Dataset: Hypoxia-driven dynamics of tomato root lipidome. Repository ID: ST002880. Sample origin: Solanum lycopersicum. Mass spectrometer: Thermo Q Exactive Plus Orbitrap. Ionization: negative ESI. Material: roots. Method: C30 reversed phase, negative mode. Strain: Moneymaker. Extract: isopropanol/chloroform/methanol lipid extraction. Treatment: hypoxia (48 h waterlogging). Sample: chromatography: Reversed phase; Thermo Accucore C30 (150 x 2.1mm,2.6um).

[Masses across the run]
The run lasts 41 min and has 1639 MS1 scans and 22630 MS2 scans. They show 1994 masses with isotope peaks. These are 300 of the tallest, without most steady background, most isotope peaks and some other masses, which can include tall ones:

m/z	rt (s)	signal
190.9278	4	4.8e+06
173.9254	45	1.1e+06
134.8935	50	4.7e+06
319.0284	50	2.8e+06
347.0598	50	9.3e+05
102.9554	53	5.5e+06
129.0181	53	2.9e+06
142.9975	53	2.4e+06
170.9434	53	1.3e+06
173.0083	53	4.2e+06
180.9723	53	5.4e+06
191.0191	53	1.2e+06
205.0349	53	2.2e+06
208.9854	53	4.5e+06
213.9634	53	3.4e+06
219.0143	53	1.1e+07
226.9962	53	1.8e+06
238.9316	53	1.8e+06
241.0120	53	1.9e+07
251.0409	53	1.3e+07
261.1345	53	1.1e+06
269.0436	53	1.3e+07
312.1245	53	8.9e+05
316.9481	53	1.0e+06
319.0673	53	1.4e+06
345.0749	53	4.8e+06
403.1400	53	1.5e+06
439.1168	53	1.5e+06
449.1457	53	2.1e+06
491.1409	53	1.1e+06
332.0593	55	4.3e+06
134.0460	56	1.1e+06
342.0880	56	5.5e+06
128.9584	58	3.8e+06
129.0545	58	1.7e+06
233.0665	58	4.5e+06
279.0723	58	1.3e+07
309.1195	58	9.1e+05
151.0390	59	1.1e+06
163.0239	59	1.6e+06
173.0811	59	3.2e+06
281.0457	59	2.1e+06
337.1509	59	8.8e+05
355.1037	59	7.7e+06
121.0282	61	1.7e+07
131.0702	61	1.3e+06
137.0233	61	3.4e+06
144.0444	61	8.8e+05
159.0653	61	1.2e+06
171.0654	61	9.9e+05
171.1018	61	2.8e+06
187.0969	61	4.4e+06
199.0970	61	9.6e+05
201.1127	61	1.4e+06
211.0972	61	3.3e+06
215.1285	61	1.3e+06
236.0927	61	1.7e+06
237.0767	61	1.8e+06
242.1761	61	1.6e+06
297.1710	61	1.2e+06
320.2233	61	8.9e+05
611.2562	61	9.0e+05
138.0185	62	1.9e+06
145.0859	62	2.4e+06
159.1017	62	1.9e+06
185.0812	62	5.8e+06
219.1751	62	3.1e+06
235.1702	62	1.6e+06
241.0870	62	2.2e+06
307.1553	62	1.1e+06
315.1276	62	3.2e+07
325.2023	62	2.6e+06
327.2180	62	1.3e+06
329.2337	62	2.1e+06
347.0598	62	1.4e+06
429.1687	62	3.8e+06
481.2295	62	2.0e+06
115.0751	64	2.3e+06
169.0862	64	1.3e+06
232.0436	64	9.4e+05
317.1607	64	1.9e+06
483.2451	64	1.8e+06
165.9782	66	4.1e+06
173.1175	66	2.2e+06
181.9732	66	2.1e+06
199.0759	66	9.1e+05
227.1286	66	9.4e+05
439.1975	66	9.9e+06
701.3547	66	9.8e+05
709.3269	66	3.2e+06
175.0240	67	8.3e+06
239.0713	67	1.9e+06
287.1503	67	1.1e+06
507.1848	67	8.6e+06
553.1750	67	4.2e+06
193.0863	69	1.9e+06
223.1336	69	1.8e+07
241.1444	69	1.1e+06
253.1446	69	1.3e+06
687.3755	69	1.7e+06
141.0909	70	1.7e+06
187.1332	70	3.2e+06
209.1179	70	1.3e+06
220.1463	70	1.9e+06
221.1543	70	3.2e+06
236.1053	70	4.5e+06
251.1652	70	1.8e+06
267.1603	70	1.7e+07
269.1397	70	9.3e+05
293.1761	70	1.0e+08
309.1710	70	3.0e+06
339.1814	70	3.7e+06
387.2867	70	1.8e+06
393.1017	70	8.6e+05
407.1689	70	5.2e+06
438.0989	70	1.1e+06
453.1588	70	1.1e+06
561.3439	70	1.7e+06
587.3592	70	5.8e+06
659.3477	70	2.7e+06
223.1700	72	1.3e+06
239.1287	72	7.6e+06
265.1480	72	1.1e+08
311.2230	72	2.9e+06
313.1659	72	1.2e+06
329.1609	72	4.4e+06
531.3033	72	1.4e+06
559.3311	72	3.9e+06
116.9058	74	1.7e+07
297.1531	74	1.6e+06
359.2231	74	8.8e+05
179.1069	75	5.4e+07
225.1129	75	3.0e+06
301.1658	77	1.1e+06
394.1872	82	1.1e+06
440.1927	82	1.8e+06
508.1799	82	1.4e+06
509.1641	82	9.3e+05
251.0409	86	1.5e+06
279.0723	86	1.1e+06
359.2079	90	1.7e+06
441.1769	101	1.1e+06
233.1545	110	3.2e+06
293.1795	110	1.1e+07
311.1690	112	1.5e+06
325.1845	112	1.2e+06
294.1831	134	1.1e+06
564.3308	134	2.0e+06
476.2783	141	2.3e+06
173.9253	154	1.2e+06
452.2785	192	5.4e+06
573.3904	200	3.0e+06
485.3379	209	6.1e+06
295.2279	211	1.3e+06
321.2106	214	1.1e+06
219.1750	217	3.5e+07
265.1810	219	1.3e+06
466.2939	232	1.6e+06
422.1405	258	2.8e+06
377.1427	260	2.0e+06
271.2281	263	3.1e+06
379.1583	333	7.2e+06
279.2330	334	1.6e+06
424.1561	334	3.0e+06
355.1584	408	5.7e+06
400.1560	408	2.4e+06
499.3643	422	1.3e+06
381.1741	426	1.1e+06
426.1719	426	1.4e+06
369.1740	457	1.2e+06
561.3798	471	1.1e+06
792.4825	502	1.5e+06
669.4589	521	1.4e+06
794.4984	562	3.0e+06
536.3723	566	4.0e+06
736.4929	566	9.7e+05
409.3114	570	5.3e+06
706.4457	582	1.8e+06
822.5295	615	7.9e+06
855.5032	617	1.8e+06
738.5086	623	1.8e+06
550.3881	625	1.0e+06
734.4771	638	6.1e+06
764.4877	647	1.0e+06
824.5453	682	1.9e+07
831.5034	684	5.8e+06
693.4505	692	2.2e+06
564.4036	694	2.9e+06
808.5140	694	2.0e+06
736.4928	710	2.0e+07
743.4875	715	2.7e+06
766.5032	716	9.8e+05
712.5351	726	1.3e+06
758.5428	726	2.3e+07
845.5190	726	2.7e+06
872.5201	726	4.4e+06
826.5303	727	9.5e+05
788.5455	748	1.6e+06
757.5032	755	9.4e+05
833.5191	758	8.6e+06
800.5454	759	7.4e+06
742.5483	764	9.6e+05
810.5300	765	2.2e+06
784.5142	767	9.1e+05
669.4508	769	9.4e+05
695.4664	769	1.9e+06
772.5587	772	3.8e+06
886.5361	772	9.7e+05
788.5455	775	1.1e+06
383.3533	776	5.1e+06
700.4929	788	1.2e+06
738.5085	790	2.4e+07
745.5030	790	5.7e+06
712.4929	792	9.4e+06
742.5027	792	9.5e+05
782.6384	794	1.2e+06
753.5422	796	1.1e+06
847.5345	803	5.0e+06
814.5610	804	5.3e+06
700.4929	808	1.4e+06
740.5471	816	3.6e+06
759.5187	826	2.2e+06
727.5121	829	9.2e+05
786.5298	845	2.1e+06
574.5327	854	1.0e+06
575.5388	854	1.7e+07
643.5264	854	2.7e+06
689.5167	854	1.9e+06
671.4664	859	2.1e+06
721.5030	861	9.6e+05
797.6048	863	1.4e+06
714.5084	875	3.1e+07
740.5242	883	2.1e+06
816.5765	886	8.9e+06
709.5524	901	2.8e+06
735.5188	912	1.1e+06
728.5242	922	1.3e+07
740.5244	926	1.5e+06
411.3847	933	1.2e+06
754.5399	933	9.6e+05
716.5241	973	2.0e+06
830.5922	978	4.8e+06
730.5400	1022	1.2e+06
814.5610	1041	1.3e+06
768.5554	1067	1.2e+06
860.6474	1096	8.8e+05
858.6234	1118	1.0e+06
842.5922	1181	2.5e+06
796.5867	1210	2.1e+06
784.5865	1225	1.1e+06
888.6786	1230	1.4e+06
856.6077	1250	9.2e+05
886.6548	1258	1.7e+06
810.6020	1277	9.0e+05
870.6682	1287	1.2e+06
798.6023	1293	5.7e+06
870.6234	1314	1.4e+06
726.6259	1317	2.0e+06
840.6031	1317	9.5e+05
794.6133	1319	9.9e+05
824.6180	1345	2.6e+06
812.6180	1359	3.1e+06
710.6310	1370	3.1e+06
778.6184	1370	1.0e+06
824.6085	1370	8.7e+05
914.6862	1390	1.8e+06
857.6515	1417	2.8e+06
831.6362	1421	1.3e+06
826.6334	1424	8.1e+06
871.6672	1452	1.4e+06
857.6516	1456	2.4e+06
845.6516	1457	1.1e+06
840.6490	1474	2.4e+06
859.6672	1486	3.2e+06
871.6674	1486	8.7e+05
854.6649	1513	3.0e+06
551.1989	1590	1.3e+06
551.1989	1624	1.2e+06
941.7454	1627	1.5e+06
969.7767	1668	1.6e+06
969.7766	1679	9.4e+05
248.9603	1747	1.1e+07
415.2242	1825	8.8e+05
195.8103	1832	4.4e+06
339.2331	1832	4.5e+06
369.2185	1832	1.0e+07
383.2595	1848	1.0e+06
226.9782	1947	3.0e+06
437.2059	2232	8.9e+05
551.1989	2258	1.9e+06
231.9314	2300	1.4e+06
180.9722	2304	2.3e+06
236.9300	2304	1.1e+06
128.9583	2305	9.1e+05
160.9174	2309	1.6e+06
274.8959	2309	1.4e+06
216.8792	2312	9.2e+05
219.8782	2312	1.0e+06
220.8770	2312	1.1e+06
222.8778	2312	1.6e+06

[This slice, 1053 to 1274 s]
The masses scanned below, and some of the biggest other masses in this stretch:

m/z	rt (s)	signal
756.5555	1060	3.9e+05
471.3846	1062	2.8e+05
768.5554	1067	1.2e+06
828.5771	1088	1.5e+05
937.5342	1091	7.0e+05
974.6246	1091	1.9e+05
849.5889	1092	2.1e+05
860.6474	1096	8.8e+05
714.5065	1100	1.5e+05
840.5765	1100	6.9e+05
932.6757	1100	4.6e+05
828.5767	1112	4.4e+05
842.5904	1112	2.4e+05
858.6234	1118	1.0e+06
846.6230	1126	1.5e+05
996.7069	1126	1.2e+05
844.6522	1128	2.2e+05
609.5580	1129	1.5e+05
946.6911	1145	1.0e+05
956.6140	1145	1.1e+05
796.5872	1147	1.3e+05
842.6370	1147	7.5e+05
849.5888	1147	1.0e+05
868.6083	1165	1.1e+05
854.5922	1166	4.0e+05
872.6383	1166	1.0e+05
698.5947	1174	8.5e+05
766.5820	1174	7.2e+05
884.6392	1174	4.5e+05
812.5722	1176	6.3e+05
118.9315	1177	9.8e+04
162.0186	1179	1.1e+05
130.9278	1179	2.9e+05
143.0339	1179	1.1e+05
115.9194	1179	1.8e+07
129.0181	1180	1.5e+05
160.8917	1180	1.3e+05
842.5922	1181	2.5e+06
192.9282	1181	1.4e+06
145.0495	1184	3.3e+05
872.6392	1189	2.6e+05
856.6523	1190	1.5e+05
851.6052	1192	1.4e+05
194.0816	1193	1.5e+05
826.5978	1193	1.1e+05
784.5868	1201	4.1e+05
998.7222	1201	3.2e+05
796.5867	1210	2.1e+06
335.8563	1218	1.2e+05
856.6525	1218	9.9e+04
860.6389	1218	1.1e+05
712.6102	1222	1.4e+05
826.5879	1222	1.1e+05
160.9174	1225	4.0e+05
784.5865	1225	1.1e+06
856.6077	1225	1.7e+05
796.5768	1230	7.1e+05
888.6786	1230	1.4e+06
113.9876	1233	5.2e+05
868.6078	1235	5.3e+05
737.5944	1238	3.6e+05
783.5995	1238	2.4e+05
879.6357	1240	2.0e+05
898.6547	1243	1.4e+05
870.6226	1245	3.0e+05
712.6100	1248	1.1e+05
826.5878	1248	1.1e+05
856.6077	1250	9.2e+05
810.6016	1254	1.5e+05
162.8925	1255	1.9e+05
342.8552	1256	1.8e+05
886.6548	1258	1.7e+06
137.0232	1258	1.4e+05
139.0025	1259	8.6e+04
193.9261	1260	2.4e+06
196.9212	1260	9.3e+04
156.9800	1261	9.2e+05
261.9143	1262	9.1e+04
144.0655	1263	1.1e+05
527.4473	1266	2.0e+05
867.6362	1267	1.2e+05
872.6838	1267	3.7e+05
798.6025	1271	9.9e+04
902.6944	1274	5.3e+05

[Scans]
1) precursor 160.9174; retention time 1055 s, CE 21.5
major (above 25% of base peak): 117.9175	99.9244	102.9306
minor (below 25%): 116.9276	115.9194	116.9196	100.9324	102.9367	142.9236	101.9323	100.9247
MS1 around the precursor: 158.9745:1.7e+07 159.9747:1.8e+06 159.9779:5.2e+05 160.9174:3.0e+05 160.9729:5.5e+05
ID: Likely inorganic or metal-containing ion. The spectrum may be mixed.

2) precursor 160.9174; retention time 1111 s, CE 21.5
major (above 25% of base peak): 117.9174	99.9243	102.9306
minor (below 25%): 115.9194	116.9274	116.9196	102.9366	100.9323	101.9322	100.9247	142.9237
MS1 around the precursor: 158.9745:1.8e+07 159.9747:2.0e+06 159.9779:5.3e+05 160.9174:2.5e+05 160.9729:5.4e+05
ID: Likely inorganic or metal-containing ion. The spectrum may be mixed.

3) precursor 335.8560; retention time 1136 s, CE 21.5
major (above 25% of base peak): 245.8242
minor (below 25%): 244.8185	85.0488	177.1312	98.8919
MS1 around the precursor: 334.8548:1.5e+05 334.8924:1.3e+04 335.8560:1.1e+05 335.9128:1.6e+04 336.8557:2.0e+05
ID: Likely inorganic or metal-containing ion.

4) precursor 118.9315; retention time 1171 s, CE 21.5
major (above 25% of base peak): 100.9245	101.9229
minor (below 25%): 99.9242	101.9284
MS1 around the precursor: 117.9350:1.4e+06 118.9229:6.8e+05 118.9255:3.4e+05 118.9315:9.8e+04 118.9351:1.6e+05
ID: Likely inorganic or metal-containing ion. The spectrum may be mixed.

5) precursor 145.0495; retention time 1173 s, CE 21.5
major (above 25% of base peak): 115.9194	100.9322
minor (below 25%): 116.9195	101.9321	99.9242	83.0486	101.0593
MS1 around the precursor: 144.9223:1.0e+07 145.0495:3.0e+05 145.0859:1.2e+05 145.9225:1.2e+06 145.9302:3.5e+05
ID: Likely inorganic or metal-containing ion. The spectrum may be mixed.

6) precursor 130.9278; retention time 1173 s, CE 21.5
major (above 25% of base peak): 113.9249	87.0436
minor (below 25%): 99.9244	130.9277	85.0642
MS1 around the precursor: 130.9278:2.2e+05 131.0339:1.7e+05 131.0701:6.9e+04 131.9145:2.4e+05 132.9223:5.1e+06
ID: Likely inorganic or metal-containing ion. The spectrum may be mixed.

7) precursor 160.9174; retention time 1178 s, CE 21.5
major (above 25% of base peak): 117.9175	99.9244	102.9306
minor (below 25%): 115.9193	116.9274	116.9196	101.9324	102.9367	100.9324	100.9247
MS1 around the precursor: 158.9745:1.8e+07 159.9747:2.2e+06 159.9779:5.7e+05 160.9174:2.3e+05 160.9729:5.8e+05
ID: Likely inorganic or metal-containing ion. The spectrum may be mixed.

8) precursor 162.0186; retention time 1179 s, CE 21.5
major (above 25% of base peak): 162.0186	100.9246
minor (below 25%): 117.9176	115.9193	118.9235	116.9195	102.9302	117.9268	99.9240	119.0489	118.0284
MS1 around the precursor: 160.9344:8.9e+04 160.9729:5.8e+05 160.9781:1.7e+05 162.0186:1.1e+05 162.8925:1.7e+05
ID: Likely inorganic or metal-containing ion. The spectrum may be mixed.

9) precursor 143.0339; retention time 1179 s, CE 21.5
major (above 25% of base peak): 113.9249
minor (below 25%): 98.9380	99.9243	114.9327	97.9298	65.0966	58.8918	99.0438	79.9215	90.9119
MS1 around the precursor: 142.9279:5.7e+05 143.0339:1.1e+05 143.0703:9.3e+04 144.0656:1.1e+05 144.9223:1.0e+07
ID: Likely inorganic or metal-containing ion. The spectrum may be mixed.

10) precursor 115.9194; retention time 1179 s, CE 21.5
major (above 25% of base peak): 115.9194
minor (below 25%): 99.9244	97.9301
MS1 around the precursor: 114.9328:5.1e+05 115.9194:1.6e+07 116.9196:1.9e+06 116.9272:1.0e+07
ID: Likely inorganic or metal-containing ion. This scan alone may not settle the call.

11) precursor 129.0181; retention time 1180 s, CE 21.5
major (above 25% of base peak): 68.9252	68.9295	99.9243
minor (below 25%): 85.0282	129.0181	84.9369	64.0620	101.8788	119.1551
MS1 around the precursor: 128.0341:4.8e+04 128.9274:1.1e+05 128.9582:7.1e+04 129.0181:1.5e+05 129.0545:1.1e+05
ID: Likely inorganic or metal-containing ion. The spectrum may be mixed.

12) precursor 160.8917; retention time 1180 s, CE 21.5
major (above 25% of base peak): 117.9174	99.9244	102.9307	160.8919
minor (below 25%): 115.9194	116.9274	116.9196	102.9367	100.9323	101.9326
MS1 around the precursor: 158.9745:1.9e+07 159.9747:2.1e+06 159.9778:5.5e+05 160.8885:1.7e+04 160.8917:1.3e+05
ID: Likely inorganic or metal-containing ion. The spectrum may be mixed.

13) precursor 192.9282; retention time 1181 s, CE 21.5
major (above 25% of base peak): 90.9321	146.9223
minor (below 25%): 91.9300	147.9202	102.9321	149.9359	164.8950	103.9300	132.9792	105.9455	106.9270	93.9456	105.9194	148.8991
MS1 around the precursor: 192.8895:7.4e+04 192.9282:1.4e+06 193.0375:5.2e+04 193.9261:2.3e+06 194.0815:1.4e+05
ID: Likely inorganic or metal-containing ion.

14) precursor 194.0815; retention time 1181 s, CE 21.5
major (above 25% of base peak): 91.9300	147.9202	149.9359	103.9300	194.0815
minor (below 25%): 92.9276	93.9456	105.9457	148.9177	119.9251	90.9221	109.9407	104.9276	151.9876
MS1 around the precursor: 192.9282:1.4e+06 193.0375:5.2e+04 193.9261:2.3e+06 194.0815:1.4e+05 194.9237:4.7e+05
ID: Likely inorganic or metal-containing ion. The spectrum may be mixed.

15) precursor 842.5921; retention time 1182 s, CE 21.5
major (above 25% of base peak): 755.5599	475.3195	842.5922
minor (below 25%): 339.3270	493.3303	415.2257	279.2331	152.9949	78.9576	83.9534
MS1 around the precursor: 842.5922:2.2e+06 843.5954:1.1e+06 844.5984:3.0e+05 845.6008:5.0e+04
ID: PS 18:2_22:0, C46H86NO10P, [M-H]-; phosphatidylserine by its class-specific fragments.
Peak formulas, by exact mass:
  152.9949 C3H6O5P-
  279.2331 C18H31O2-
  339.3270 C22H43O2-
  415.2257 C21H36O6P-
  475.3195 C25H48O6P-
  493.3303 C25H50O7P-
  755.5599 C43H80O8P- (loss of C3H5NO2)
  842.5922 C46H85NO10P- precursor

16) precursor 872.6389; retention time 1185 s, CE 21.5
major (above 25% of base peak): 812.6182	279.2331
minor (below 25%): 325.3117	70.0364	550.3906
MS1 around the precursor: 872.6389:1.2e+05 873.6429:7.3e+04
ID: The fragments point to phosphatidylcholine: PC 18:2_21:0, C47H90NO8P, [M+HCOO]-.
Peak formulas, by exact mass:
  279.2331 C18H31O2-
  325.3117 C21H41O2-
  812.6182 C46H87NO8P- (loss of C2H4O2)

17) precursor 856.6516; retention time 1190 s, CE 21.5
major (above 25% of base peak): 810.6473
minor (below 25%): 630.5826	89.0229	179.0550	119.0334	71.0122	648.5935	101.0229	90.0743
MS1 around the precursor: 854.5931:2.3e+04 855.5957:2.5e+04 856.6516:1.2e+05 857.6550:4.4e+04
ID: The ion is C48H90NO11-. Class: Sphingolipids.
Peak formulas, by exact mass:
  630.5826 C41H76NO3-
  648.5935 C41H78NO4-
  810.6473 C47H88NO9- (loss of CH2O2)

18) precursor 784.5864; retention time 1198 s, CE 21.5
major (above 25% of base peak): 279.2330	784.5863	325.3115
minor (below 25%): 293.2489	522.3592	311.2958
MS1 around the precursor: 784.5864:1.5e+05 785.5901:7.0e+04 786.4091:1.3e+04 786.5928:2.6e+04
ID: Level 3: PE 18:2_21:0 | C44H84NO8P | [M-H]-.
Peak formulas, by exact mass:
  279.2330 C18H31O2-
  293.2489 C19H33O2-
  311.2958 C20H39O2-
  325.3115 C21H41O2-
  784.5863 C44H83NO8P- precursor

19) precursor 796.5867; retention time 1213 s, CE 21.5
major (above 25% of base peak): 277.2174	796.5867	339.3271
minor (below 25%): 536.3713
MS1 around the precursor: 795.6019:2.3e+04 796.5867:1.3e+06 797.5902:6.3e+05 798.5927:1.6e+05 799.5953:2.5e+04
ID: Level 3: PE 18:3_22:0 | C45H84NO8P | [M-H]-.
Peak formulas, by exact mass:
  277.2174 C18H29O2-
  339.3271 C22H43O2-
  536.3713 C27H55NO7P-
  796.5867 C45H83NO8P- precursor

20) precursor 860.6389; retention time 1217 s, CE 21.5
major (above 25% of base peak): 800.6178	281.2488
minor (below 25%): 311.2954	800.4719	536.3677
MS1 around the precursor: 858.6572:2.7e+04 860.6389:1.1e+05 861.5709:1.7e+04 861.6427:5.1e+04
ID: Fragments are those of a phosphatidylcholine. Mass fits PC 18:1_20:0, C46H90NO8P, as [M+HCOO]-.
Peak formulas, by exact mass:
  281.2488 C18H33O2-
  311.2954 C20H39O2-
  800.6178 C45H87NO8P- (loss of C2H4O2)

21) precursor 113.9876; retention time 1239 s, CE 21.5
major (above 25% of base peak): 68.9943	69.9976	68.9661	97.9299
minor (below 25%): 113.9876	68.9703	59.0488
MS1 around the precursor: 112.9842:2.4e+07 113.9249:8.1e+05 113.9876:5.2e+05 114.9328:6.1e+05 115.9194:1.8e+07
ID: Losses from the precursor: CO2 to 69.9976, CH3NO to 68.9661. The spectrum may be mixed.

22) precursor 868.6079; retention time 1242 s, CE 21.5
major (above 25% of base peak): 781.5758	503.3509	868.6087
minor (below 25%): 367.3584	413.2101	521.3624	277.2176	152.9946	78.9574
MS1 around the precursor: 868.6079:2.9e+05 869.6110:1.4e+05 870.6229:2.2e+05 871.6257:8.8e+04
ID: phosphatidylserine; PS 18:3_24:0; C48H88NO10P; [M-H]-.
Peak formulas, by exact mass:
  277.2176 C18H29O2-
  367.3584 C24H47O2-
  413.2101 C21H34O6P-
  503.3509 C27H52O6P-
  521.3624 C27H54O7P-
  781.5758 C45H82O8P- (loss of C3H5NO2)
  868.6087 C48H87NO10P- precursor

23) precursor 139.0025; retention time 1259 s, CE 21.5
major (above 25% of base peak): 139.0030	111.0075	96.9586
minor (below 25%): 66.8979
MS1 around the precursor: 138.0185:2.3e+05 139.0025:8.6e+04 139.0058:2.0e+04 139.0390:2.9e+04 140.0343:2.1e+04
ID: Likely inorganic or metal-containing ion. This scan alone may not settle the call.

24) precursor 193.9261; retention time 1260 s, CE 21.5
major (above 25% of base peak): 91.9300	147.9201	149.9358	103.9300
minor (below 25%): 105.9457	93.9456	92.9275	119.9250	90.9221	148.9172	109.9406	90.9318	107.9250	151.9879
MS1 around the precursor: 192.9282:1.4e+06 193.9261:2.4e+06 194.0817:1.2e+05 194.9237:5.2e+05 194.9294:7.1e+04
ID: Likely inorganic or metal-containing ion.

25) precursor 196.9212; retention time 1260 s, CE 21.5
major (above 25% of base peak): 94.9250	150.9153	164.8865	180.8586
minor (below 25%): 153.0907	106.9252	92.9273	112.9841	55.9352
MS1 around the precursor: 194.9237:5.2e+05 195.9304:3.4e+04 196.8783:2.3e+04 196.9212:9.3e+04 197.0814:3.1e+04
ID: Likely inorganic or metal-containing ion.

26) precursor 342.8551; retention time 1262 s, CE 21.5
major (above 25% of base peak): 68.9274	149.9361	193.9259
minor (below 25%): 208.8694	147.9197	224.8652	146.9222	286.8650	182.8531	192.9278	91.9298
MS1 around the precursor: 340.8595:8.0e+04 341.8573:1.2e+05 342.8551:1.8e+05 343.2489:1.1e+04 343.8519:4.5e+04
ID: Likely inorganic or metal-containing ion.

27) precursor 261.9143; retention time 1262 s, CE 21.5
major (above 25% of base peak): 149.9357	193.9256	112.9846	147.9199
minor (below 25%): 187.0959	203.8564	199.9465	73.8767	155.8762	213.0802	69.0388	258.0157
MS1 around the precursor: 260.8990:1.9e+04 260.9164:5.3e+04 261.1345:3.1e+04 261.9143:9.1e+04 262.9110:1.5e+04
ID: Likely inorganic or metal-containing ion.

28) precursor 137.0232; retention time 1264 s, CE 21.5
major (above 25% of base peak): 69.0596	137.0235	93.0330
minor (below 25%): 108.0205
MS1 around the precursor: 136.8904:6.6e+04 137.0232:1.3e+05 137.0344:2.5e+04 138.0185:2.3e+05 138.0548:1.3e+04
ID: Likely inorganic or metal-containing ion. This scan alone may not settle the call.

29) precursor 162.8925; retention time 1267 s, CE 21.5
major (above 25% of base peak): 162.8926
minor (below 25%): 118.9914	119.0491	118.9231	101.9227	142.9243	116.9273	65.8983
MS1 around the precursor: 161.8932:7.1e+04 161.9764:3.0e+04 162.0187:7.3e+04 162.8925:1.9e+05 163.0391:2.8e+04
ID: Likely inorganic or metal-containing ion. This scan alone may not settle the call.

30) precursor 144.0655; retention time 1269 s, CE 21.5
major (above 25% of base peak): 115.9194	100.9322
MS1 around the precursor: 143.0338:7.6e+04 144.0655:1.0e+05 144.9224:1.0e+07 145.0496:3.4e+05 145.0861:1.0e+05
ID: Likely inorganic or metal-containing ion.

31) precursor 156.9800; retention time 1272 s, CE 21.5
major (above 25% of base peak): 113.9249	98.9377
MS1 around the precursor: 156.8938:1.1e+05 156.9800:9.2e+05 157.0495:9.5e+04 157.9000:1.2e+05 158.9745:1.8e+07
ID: Likely inorganic or metal-containing ion.

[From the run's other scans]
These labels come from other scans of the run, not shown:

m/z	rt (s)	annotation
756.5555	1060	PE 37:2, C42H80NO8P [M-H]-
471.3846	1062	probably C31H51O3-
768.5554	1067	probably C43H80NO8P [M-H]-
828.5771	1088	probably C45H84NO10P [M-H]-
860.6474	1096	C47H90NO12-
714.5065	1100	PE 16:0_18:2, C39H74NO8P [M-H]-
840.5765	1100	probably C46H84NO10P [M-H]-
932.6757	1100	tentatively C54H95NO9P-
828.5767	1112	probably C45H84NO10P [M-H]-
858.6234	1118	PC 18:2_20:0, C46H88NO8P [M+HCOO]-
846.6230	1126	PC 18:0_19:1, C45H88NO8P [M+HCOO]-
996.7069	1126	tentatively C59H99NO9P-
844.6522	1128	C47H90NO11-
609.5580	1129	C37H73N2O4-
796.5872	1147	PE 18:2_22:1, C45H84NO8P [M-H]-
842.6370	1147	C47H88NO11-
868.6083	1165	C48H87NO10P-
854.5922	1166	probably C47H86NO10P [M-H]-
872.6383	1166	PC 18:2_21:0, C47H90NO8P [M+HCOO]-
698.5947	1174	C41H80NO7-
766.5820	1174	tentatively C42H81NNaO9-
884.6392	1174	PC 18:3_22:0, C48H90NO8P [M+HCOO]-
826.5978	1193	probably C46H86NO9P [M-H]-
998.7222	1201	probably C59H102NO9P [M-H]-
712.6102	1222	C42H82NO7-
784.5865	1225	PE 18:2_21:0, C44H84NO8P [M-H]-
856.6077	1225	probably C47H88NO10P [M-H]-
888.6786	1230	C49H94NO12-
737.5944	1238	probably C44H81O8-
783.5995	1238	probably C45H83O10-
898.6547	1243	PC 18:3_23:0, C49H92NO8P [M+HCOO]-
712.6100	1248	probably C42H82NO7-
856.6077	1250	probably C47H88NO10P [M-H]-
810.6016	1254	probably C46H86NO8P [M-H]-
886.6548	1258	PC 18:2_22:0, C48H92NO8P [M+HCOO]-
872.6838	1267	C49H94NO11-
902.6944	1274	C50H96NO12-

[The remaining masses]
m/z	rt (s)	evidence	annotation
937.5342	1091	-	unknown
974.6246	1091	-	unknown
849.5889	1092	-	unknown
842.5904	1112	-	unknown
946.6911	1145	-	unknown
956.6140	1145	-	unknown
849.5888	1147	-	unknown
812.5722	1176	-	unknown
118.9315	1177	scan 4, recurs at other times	probably an inorganic or metal-containing ion (perhaps background, or a peak's tail)
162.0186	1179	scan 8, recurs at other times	probably an inorganic or metal-containing ion (perhaps background, or a peak's tail)
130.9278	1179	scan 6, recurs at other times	probably an inorganic or metal-containing ion (perhaps background, or a peak's tail)
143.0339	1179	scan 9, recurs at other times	probably an inorganic or metal-containing ion (perhaps background, or a peak's tail)
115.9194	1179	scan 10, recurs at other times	probably an inorganic or metal-containing ion (perhaps background, or a peak's tail)
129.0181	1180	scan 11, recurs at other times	probably an inorganic or metal-containing ion (perhaps background, or a peak's tail)
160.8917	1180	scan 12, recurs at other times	probably an inorganic or metal-containing ion (perhaps background, or a peak's tail)
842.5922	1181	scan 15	PS 18:2_22:0, C46H86NO10P [M-H]-
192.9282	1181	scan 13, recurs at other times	probably an inorganic or metal-containing ion (perhaps background, or a peak's tail)
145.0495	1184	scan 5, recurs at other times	probably an inorganic or metal-containing ion (perhaps background, or a peak's tail)
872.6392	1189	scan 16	PC 18:2_21:0, C47H90NO8P [M+HCOO]-
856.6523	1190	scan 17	C48H90NO11-
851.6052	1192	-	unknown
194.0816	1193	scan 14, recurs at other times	probably an inorganic or metal-containing ion (perhaps background, or a peak's tail)
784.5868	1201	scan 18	PE 18:2_21:0, C44H84NO8P [M-H]-
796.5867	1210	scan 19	PE 18:3_22:0, C45H84NO8P [M-H]-
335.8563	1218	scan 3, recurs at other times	probably an inorganic or metal-containing ion (perhaps background, or a peak's tail)
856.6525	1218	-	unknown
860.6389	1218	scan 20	PC 18:1_20:0, C46H90NO8P [M+HCOO]-
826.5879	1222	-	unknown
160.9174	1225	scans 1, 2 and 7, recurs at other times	probably an inorganic or metal-containing ion (perhaps background, or a peak's tail)
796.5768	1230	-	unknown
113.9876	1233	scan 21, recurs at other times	unknown (perhaps background, or a peak's tail)
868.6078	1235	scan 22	PS 18:3_24:0, C48H88NO10P [M-H]-
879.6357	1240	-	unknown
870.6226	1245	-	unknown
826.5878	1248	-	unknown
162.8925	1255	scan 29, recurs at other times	probably an inorganic or metal-containing ion (perhaps background, or a peak's tail)
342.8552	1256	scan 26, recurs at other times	probably an inorganic or metal-containing ion (perhaps background, or a peak's tail)
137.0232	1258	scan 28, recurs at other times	probably an inorganic or metal-containing ion (perhaps background, or a peak's tail)
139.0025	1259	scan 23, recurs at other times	probably an inorganic or metal-containing ion (perhaps background, or a peak's tail)
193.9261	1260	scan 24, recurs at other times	probably an inorganic or metal-containing ion (perhaps background, or a peak's tail)
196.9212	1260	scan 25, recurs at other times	probably an inorganic or metal-containing ion (perhaps background, or a peak's tail)
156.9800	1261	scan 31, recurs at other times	probably an inorganic or metal-containing ion (perhaps background, or a peak's tail)
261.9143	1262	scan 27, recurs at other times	probably an inorganic or metal-containing ion (perhaps background, or a peak's tail)
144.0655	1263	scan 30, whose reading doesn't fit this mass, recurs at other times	unknown (perhaps background, or a peak's tail)
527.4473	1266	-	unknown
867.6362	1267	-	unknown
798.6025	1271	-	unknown